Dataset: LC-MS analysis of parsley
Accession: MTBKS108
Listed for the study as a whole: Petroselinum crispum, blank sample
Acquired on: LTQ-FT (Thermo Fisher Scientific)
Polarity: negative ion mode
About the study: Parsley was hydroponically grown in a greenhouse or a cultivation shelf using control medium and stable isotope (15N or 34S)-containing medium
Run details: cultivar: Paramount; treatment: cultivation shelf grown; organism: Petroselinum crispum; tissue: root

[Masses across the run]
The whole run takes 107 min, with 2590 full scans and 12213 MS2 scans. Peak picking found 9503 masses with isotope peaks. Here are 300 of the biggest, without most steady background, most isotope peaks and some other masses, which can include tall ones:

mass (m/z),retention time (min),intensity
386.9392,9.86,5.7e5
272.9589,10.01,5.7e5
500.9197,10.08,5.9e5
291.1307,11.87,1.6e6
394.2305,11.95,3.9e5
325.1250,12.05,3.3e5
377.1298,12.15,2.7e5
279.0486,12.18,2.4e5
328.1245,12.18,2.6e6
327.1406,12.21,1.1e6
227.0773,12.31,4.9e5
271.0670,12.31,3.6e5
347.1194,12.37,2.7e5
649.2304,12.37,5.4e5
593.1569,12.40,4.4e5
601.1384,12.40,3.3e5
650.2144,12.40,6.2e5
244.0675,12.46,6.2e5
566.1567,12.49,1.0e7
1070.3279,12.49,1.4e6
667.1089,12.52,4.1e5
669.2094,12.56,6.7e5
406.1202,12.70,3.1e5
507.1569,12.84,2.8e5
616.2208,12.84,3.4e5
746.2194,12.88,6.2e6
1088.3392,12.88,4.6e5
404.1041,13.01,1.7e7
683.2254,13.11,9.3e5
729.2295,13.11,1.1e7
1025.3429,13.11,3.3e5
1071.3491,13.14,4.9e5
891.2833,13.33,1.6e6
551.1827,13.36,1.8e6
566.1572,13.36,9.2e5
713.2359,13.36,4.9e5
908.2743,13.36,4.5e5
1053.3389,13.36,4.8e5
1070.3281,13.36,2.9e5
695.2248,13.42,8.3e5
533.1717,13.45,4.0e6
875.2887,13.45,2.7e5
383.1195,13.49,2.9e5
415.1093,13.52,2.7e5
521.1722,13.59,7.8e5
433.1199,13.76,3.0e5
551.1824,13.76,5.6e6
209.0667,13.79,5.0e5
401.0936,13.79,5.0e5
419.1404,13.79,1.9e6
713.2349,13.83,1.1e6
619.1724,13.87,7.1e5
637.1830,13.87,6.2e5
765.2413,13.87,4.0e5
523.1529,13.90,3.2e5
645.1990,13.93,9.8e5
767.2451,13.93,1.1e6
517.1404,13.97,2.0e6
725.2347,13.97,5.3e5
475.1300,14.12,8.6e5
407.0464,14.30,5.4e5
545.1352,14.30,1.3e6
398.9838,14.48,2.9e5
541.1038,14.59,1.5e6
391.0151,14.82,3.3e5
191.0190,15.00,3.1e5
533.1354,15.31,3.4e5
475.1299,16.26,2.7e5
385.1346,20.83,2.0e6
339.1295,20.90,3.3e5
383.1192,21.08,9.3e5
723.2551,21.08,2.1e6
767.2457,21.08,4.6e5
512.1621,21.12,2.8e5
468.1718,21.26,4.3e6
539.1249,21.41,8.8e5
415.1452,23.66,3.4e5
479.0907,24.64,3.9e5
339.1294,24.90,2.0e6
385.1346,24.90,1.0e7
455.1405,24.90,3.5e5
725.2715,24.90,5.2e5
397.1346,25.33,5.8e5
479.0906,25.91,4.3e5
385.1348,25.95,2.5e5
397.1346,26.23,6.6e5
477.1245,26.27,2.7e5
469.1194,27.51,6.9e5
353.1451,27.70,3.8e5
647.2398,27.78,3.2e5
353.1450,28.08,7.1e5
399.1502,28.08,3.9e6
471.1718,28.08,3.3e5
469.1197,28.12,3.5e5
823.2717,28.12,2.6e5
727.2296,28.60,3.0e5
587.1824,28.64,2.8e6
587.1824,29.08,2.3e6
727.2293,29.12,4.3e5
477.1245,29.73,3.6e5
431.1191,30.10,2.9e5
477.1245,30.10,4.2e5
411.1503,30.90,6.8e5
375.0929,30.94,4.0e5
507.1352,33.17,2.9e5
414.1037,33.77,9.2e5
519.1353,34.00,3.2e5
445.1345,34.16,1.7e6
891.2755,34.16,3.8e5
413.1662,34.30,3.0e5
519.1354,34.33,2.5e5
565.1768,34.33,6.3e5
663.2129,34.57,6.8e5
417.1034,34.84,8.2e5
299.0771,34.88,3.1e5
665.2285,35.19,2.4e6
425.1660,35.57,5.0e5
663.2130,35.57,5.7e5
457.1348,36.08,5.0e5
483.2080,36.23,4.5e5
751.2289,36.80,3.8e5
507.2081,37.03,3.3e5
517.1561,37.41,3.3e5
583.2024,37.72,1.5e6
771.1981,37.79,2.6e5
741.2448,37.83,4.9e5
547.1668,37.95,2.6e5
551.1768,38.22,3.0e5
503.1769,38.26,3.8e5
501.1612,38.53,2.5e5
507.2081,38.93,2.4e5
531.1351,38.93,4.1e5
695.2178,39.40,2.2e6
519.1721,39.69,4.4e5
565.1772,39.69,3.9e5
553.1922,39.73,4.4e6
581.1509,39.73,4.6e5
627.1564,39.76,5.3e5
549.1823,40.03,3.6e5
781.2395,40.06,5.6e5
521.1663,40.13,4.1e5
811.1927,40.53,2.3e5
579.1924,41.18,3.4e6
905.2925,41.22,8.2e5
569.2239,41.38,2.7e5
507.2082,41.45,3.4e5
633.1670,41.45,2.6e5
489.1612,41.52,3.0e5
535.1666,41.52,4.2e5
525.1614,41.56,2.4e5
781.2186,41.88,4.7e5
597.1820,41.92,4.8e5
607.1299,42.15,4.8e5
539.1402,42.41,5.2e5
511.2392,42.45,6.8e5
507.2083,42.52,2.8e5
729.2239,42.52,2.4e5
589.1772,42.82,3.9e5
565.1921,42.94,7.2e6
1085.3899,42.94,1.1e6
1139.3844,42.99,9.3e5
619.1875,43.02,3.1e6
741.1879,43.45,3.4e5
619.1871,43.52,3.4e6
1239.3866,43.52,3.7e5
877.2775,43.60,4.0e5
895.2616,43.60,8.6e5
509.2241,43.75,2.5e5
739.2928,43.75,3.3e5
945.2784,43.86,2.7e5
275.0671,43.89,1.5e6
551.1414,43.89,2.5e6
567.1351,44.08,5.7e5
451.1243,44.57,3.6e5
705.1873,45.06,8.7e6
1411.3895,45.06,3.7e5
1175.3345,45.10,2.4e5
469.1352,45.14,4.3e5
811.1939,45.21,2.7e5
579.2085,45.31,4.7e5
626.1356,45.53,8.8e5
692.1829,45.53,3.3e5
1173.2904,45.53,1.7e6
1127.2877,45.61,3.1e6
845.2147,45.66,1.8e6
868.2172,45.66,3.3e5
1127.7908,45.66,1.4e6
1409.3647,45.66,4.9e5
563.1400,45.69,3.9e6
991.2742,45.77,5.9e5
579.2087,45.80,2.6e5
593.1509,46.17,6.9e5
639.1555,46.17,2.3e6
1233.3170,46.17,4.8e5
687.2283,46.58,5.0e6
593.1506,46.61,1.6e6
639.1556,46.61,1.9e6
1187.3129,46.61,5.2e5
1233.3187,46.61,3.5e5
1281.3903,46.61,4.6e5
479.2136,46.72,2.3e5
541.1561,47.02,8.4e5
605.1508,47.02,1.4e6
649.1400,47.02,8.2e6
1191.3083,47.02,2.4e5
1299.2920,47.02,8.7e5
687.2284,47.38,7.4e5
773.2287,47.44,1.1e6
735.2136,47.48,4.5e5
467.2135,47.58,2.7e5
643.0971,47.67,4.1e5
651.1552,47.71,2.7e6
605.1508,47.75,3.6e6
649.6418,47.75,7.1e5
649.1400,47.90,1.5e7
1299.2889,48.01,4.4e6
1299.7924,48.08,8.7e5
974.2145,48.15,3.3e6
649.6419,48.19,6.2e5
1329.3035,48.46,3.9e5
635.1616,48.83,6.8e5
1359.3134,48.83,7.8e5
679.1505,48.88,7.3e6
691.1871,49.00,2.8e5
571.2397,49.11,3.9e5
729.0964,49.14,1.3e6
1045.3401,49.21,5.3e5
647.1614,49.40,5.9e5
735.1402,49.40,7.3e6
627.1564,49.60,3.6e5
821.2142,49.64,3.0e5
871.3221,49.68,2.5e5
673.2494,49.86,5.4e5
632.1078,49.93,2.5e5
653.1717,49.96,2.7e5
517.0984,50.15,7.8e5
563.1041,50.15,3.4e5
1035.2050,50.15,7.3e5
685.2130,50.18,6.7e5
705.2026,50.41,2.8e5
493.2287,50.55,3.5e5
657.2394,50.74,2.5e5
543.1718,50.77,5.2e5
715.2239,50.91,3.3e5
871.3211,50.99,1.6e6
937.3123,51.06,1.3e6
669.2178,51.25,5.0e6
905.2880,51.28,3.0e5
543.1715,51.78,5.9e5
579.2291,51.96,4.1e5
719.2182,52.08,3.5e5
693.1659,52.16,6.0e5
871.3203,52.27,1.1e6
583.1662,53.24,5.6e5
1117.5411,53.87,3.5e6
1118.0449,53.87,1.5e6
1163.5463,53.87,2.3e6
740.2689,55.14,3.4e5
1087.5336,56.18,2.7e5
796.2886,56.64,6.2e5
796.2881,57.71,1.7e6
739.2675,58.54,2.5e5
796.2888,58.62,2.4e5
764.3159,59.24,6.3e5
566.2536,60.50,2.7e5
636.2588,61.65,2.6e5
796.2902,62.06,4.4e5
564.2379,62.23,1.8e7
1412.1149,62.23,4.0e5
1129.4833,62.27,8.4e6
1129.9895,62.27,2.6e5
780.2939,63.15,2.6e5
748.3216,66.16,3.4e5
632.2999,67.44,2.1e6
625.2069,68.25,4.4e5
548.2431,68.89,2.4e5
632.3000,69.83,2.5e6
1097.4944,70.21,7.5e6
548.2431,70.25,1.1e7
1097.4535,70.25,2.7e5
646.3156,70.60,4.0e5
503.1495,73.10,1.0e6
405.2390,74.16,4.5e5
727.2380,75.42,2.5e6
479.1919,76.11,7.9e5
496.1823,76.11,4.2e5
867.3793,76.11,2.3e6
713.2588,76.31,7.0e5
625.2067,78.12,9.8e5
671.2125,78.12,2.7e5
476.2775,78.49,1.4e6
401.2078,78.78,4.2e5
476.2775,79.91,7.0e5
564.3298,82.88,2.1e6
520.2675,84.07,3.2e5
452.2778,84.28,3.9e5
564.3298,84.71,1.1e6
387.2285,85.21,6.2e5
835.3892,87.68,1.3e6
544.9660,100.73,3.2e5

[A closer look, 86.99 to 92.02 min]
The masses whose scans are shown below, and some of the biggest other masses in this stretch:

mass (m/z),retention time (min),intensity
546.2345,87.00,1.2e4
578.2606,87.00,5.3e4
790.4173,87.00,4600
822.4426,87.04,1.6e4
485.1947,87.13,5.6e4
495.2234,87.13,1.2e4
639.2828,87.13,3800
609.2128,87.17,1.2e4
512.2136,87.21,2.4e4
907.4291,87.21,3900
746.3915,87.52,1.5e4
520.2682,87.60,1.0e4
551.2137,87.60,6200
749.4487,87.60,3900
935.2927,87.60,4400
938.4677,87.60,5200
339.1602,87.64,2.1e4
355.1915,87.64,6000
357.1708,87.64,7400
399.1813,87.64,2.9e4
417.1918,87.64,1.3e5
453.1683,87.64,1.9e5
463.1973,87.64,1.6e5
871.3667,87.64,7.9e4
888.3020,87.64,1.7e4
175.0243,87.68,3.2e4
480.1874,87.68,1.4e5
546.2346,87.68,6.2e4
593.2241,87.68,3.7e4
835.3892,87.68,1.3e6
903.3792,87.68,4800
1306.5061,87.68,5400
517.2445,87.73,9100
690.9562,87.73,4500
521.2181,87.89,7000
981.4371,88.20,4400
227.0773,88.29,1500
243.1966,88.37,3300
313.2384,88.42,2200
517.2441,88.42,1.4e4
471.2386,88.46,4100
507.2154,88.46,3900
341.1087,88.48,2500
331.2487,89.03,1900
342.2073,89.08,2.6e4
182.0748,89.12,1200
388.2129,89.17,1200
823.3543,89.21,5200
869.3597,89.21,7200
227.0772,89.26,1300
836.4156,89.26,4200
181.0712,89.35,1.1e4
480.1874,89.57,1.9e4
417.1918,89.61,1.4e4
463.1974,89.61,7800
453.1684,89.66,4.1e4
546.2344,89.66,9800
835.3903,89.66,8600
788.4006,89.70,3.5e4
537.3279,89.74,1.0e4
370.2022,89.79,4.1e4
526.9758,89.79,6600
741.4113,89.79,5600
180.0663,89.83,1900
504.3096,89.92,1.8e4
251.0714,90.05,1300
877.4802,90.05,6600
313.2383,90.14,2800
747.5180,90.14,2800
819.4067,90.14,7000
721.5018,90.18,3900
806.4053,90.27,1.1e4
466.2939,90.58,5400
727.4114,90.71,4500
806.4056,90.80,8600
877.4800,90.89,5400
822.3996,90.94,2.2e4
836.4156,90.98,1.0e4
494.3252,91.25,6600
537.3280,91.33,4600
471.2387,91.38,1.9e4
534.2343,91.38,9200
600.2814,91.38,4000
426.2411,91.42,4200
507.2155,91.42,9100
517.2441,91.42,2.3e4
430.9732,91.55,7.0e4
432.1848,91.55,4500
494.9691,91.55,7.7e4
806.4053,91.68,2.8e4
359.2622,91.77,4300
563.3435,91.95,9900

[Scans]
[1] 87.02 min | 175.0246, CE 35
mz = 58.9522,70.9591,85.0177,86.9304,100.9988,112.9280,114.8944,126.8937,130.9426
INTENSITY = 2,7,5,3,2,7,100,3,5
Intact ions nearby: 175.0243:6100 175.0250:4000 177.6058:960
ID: Ion formula probably C6H7O6-. A better scan would help confirm this. Some main peaks are unassigned, so the spectrum may be mixed.

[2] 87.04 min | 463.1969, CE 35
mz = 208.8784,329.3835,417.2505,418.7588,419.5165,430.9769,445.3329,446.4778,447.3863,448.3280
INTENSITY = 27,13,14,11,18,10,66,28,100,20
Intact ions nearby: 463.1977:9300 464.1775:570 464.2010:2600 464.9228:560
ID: Ion formula probably C24H31O9-. Another ion of the same compound would help confirm this. Some main peaks are unassigned, so the spectrum may be mixed.

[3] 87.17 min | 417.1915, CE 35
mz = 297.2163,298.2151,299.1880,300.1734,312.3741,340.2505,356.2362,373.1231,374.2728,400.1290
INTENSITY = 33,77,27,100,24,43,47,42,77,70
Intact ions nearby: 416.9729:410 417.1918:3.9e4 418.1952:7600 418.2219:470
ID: Elutes with scan 2, and the two masses fit one molecule, C23H30O7, as [M+HCOO]- there and [M-H]- here. The ion is then C23H29O7-.

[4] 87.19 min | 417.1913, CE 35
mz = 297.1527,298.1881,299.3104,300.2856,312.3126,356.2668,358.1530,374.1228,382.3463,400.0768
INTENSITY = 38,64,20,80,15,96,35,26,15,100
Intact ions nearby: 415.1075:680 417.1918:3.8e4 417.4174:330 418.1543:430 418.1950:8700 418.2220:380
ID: Appears at about the same time as scan 2, and together they fit one molecule, C23H30O7, as [M+HCOO]- there and [M-H]- here. The ion is then C23H29O7-.

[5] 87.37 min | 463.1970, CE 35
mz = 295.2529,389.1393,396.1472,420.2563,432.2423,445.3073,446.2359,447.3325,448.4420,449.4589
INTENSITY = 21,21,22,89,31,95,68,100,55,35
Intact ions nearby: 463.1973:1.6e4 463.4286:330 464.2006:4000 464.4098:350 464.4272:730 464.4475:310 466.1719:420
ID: Ion formula probably C24H31O9-. Some main peaks are unassigned, so the spectrum may be mixed.

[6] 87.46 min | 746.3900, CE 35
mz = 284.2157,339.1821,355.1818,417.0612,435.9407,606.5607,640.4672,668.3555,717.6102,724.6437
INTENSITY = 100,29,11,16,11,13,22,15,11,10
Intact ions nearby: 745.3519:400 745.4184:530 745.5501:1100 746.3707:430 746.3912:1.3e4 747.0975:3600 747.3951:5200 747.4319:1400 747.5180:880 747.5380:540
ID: Ranked ion formulas (unconfirmed): C43H56NO10-, score 0.58. Top candidate: [M-H]- of C43H57NO10. Assuming C43H56NO10-: assigned ions: 417.0612 C23H13O8-, 339.1821 C18H27O6-.

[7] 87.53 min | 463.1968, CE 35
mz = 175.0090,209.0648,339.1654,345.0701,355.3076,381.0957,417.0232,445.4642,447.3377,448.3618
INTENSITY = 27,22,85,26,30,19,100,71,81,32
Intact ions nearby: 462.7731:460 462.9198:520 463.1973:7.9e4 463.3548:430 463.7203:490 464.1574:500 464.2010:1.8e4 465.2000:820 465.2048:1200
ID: The ion is C24H31O9-. Another ion of the same compound would help confirm this. Some main peaks are unassigned, so the spectrum may be mixed.

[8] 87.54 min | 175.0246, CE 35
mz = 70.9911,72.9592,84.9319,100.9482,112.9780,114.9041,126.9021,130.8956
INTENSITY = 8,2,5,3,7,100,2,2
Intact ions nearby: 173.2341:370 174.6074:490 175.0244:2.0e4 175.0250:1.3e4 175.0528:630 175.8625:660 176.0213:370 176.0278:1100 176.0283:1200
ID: Ion formula probably C6H7O6-. A better scan would help confirm this. Some main peaks are unassigned, so the spectrum may be mixed.

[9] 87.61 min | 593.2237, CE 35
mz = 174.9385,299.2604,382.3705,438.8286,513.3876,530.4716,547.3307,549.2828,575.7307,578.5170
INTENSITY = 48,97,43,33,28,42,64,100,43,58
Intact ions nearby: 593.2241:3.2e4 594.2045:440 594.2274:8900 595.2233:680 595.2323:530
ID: Ion formula probably C29H37O13-. Some main peaks are unassigned, so the spectrum may be mixed.

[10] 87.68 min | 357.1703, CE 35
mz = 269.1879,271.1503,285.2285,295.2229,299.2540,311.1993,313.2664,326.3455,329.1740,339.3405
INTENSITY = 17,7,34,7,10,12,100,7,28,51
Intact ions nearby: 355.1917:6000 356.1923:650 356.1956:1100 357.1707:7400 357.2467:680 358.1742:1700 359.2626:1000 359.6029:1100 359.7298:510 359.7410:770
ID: Ion formula probably C21H25O5-. Some main peaks are unassigned, so the spectrum may be mixed.

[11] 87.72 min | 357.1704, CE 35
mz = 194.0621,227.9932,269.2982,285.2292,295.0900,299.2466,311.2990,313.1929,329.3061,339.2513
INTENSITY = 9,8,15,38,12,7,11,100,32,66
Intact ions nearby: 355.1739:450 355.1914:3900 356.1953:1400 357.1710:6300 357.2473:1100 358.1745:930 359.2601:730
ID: Ion formula probably C21H25O5-. A better scan would help confirm this. Some main peaks are unassigned, so the spectrum may be mixed.

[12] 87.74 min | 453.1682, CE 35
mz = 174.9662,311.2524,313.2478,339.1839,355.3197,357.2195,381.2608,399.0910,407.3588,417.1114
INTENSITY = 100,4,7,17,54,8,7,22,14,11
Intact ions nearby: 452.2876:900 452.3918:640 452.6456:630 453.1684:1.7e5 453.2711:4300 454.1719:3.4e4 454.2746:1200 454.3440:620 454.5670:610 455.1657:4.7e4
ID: This mass peaks at the same time as that of scan 2, and together they fit one molecule, C23H30O7, as [M+HCOO]- there and [M+Cl]- here. That would make the ion C23H30ClO7-.

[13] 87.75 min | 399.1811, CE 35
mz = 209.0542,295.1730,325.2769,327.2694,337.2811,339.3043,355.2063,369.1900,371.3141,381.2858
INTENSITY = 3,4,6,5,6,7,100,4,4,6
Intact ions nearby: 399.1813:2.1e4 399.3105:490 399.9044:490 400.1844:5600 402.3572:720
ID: The ion is C23H27O6-. Another ion of the same compound would help confirm this. Some main peaks are unassigned, so the spectrum may be mixed.

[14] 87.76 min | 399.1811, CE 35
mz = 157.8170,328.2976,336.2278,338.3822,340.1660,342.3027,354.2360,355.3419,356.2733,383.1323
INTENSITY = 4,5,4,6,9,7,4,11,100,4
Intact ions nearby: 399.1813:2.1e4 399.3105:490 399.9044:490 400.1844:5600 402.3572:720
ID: The ion is C23H27O6-. Another ion of the same compound would help confirm this. Some main peaks are unassigned, so the spectrum may be mixed.

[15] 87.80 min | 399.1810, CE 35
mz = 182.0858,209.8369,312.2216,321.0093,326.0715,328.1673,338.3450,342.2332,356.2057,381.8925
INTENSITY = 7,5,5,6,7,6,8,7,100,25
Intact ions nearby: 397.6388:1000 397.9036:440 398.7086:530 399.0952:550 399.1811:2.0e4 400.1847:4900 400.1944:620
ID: Ion formula probably C23H27O6-. Some main peaks are unassigned, so the spectrum may be mixed.

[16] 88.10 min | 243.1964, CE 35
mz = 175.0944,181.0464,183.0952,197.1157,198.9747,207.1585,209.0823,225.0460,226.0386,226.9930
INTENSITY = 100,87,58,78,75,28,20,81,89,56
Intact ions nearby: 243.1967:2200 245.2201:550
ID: Ion formula probably C14H27O3-. Some main peaks are unassigned, so the spectrum may be mixed.

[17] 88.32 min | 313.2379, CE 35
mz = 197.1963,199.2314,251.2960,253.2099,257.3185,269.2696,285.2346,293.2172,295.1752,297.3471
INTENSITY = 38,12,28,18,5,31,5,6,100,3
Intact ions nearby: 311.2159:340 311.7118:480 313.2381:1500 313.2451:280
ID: Ion formula probably C18H33O4-. A better scan would help confirm this. Some main peaks are unassigned, so the spectrum may be mixed.

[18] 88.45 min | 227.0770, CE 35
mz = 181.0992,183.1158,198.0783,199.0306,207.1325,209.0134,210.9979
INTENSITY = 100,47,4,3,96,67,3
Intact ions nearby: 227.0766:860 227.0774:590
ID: The ion is C7H15O8-. Another ion of the same compound would help confirm this. Some main peaks are unassigned, so the spectrum may be mixed.

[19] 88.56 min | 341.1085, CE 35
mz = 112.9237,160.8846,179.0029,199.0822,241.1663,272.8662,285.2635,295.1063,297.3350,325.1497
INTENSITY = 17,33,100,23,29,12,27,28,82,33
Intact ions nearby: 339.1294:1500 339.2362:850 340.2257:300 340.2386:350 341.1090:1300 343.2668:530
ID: Ion formula probably C12H21O11-. Some main peaks are unassigned, so the spectrum may be mixed.

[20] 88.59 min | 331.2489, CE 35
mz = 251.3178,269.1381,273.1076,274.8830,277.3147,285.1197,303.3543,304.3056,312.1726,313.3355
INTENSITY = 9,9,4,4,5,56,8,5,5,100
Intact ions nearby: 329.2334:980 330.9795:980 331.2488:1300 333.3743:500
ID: Ion formula probably C18H35O5-. Another ion of the same compound would help confirm this. Some main peaks are unassigned, so the spectrum may be mixed.

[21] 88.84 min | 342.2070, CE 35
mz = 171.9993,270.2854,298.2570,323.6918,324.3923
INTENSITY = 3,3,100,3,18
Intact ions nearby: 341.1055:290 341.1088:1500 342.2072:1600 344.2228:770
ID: Ion formula probably C21H28NO3-. A better scan would help confirm this. Some main peaks are unassigned, so the spectrum may be mixed.

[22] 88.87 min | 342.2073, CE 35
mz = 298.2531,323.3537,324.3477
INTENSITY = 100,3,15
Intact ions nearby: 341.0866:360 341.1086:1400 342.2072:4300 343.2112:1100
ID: Ion formula probably C21H28NO3-. A better scan would help confirm this. Some main peaks are unassigned, so the spectrum may be mixed.

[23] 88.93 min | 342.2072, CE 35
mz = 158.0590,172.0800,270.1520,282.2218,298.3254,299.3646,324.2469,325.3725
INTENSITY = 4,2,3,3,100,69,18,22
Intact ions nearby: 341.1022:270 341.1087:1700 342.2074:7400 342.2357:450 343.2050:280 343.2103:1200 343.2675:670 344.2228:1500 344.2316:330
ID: Ion formula probably C21H28NO3-. A better scan would help confirm this. Some main peaks are unassigned, so the spectrum may be mixed.

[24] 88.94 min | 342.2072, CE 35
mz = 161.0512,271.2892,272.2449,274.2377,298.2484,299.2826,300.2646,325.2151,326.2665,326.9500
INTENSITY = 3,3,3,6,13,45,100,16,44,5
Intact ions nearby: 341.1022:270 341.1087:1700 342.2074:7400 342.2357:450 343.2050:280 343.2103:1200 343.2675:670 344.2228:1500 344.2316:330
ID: Ion formula probably C21H28NO3-. A better scan would help confirm this. Some main peaks are unassigned, so the spectrum may be mixed.

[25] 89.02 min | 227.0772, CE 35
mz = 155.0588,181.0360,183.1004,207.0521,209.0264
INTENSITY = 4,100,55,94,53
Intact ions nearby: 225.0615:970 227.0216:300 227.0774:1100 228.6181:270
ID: The ion is C7H15O8-. Another ion of the same compound would help confirm this.

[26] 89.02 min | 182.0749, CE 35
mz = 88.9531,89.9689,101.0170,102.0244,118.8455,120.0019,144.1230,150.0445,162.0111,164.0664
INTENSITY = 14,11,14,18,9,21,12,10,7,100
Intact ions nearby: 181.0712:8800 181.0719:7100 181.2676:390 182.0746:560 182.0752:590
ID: Ion formula probably C6H13O6-. What was isolated is the M+1 isotope of that ion.

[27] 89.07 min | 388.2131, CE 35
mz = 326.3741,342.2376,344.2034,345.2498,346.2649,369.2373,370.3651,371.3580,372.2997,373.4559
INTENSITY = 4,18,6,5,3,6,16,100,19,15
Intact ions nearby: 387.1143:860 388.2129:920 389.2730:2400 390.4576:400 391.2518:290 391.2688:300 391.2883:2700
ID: Ion formula probably C22H30NO5-. Another ion of the same compound would help confirm this. Some main peaks are unassigned, so the spectrum may be mixed.

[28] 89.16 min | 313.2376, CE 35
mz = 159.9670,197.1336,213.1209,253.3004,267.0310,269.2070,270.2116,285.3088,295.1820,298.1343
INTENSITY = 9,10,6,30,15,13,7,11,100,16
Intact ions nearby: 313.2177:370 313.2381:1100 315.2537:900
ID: Ion formula probably C18H33O4-. A better scan would help confirm this. Some main peaks are unassigned, so the spectrum may be mixed.

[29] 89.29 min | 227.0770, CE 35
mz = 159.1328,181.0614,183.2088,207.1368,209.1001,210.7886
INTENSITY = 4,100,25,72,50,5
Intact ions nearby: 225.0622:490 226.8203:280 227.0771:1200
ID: Ion formula probably C7H15O8-. Another ion of the same compound would help confirm this. Some main peaks are unassigned, so the spectrum may be mixed.

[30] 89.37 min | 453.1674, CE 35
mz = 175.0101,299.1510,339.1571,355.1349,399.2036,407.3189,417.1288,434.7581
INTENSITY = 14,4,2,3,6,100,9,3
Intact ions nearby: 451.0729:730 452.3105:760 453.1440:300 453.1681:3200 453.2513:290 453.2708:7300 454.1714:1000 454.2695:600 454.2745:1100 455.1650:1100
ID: Ion formula probably C23H30ClO7-. Another ion of the same compound would help confirm this. Some main peaks are unassigned, so the spectrum may be mixed. The spectrum may be mixed.

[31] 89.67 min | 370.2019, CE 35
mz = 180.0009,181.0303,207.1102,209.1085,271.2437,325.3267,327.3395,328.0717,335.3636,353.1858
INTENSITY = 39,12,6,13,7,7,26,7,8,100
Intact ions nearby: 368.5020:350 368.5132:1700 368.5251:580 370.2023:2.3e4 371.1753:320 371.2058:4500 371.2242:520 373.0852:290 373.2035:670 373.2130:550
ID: Ion formula probably C22H28NO4-. A better scan would help confirm this. Some main peaks are unassigned, so the spectrum may be mixed.

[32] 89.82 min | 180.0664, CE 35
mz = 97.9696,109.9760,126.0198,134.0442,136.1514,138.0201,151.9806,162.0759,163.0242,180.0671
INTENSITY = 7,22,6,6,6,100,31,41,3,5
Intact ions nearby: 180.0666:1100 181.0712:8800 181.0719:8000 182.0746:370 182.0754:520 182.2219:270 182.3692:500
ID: Mass differences fit C3H6 to 138.0201.

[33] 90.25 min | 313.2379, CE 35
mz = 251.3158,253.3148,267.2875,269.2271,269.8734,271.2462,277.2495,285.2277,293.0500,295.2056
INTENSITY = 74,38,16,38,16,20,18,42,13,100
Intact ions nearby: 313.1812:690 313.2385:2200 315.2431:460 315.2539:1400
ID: Ion formula probably C18H33O4-. Some main peaks are unassigned, so the spectrum may be mixed.

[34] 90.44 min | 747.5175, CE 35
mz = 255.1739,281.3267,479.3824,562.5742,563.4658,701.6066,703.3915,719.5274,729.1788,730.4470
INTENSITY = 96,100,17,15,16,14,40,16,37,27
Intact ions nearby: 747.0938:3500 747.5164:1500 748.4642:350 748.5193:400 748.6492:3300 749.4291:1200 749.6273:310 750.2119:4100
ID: Ion formula probably C40H76O10P-. Some main peaks are unassigned, so the spectrum may be mixed. The spectrum may be mixed.

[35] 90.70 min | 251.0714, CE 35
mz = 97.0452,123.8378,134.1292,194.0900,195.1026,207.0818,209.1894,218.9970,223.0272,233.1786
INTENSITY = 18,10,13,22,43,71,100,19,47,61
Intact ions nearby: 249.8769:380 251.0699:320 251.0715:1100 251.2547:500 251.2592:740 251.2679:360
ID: Mass differences fit CO2 to 207.0818. The spectrum may be mixed.

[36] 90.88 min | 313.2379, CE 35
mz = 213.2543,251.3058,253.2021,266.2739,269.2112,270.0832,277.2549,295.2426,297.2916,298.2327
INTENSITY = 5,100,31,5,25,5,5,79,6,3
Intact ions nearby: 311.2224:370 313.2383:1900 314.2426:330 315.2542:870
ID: Ion formula probably C18H33O4-. Some main peaks are unassigned, so the spectrum may be mixed.

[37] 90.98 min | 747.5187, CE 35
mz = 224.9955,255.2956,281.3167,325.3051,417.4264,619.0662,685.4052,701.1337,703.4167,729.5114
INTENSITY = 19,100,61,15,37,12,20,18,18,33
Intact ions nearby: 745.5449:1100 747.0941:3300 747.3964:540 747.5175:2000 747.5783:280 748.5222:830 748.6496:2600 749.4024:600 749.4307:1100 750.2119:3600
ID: Ion formula probably C40H76O10P-. Some main peaks are unassigned, so the spectrum may be mixed. The spectrum may be mixed.

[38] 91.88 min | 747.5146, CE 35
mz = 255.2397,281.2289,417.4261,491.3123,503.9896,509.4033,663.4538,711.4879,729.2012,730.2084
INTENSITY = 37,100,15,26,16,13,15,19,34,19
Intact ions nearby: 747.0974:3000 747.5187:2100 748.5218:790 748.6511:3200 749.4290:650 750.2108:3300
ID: Ion formula probably C40H76O10P-. A better scan would help confirm this. The spectrum may be mixed.

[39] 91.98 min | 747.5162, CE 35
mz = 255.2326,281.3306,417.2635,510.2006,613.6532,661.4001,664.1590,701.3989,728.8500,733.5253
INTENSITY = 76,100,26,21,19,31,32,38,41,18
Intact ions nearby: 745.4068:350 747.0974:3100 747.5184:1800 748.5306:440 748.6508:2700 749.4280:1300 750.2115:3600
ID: Ion formula probably C40H76O10P-. Some main peaks are unassigned, so the spectrum may be mixed. The spectrum may be mixed.

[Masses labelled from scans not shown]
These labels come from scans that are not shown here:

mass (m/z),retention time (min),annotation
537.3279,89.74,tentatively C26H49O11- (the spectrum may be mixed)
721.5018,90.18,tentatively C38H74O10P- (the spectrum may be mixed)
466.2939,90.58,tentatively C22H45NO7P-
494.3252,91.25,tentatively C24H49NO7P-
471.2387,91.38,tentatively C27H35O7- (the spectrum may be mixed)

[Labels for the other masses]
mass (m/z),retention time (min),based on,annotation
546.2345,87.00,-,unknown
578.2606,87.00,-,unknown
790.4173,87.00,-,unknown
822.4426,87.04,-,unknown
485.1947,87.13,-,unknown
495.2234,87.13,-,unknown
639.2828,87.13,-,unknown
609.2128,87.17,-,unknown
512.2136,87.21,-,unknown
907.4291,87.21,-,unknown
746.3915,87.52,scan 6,unknown
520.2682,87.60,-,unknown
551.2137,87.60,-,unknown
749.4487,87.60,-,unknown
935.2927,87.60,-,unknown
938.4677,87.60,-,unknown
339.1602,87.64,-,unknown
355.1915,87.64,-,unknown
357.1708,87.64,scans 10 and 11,tentatively C21H25O5- (the spectrum may be mixed)
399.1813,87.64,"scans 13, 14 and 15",probably C23H27O6- (the spectrum may be mixed)
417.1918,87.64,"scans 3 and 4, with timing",probably [M-H]- of the molecule that gives 453.1683 (C23H30O7)
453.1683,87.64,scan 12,"probably C23H30ClO7-, which with 417.1918, 463.1973 and 480.1874 fits [M+Cl]- of C23H30O7"
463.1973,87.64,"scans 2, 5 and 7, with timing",probably [M+HCOO]- of the molecule that gives 453.1683 (C23H30O7)
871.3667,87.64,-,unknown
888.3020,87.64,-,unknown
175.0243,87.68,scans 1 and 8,tentatively C6H7O6- (the spectrum may be mixed)
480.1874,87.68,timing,probably [M+NO3]- of the molecule that gives 453.1683 (C23H30O7)
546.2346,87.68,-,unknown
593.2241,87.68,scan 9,tentatively C29H37O13- (the spectrum may be mixed)
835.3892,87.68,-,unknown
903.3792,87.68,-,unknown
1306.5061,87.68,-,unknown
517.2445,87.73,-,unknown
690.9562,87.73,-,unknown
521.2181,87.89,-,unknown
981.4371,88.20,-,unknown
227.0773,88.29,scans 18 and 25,probably C7H15O8- (the spectrum may be mixed)
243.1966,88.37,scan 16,tentatively C14H27O3- (the spectrum may be mixed)
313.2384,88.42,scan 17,tentatively C18H33O4- (the spectrum may be mixed)
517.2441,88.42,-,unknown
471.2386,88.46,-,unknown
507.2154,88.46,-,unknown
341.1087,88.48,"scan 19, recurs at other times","tentatively C12H21O11- (the spectrum may be mixed) (perhaps background, or a peak's tail)"
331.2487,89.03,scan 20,tentatively C18H35O5- (the spectrum may be mixed)
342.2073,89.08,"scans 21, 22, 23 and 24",tentatively C21H28NO3- (the spectrum may be mixed)
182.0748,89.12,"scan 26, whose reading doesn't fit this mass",unknown
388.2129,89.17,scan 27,tentatively C22H30NO5- (the spectrum may be mixed)
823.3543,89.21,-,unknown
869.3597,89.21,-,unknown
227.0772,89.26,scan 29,tentatively C7H15O8- (the spectrum may be mixed)
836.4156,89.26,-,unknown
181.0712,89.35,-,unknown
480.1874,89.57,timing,probably [M+NO3]- of the molecule that gives 453.1684 (tentatively C23H30O7)
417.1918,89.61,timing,probably [M-H]- of the molecule that gives 453.1684 (tentatively C23H30O7)
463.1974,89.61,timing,probably [M+HCOO]- of the molecule that gives 453.1684 (tentatively C23H30O7)
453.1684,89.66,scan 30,"tentatively C23H30ClO7- (the spectrum may be mixed), which with 417.1918, 463.1974, 480.1874 and 835.3903 fits [M+Cl]- of C23H30O7"
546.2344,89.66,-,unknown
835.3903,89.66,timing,probably [2M-H]- of the molecule that gives 453.1684 (tentatively C23H30O7)
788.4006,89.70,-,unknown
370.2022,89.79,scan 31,tentatively C22H28NO4- (the spectrum may be mixed)
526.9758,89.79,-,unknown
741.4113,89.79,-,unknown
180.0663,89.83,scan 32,unknown
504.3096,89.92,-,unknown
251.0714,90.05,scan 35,unknown
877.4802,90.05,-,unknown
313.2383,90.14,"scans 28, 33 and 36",tentatively C18H33O4- (the spectrum may be mixed)
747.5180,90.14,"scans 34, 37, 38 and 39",tentatively C40H76O10P- (the spectrum may be mixed)
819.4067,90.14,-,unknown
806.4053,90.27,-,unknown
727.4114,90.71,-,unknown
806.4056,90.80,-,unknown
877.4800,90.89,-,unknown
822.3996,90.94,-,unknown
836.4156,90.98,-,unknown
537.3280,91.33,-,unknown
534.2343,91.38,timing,probably [M+NO3]- of the molecule that gives 471.2387 (tentatively C27H36O7)
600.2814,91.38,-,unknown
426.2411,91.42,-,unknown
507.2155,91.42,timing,probably [M+Cl]- of the molecule that gives 471.2387 (tentatively C27H36O7)
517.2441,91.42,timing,probably [M+HCOO]- of the molecule that gives 471.2387 (tentatively C27H36O7)
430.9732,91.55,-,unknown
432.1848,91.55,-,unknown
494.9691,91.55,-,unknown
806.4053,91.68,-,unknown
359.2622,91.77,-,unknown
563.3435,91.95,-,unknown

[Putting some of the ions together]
- At 87.64 min, 4 masses probably come from one molecule, C23H30O7: 453.1683 [M+Cl]-, 417.1918 [M-H]-, 463.1973 [M+HCOO]- and 480.1874 [M+NO3]-.
- At 89.66 min, 5 masses probably come from one molecule, C23H30O7: 453.1684 [M+Cl]-, 417.1918 [M-H]-, 463.1974 [M+HCOO]-, 480.1874 [M+NO3]- and 835.3903 [2M-H]-.
- At 91.38 min, 4 masses probably come from one molecule, C27H36O7: 471.2387 [M-H]-, 517.2441 [M+HCOO]-, 507.2155 [M+Cl]- and 534.2343 [M+NO3]-.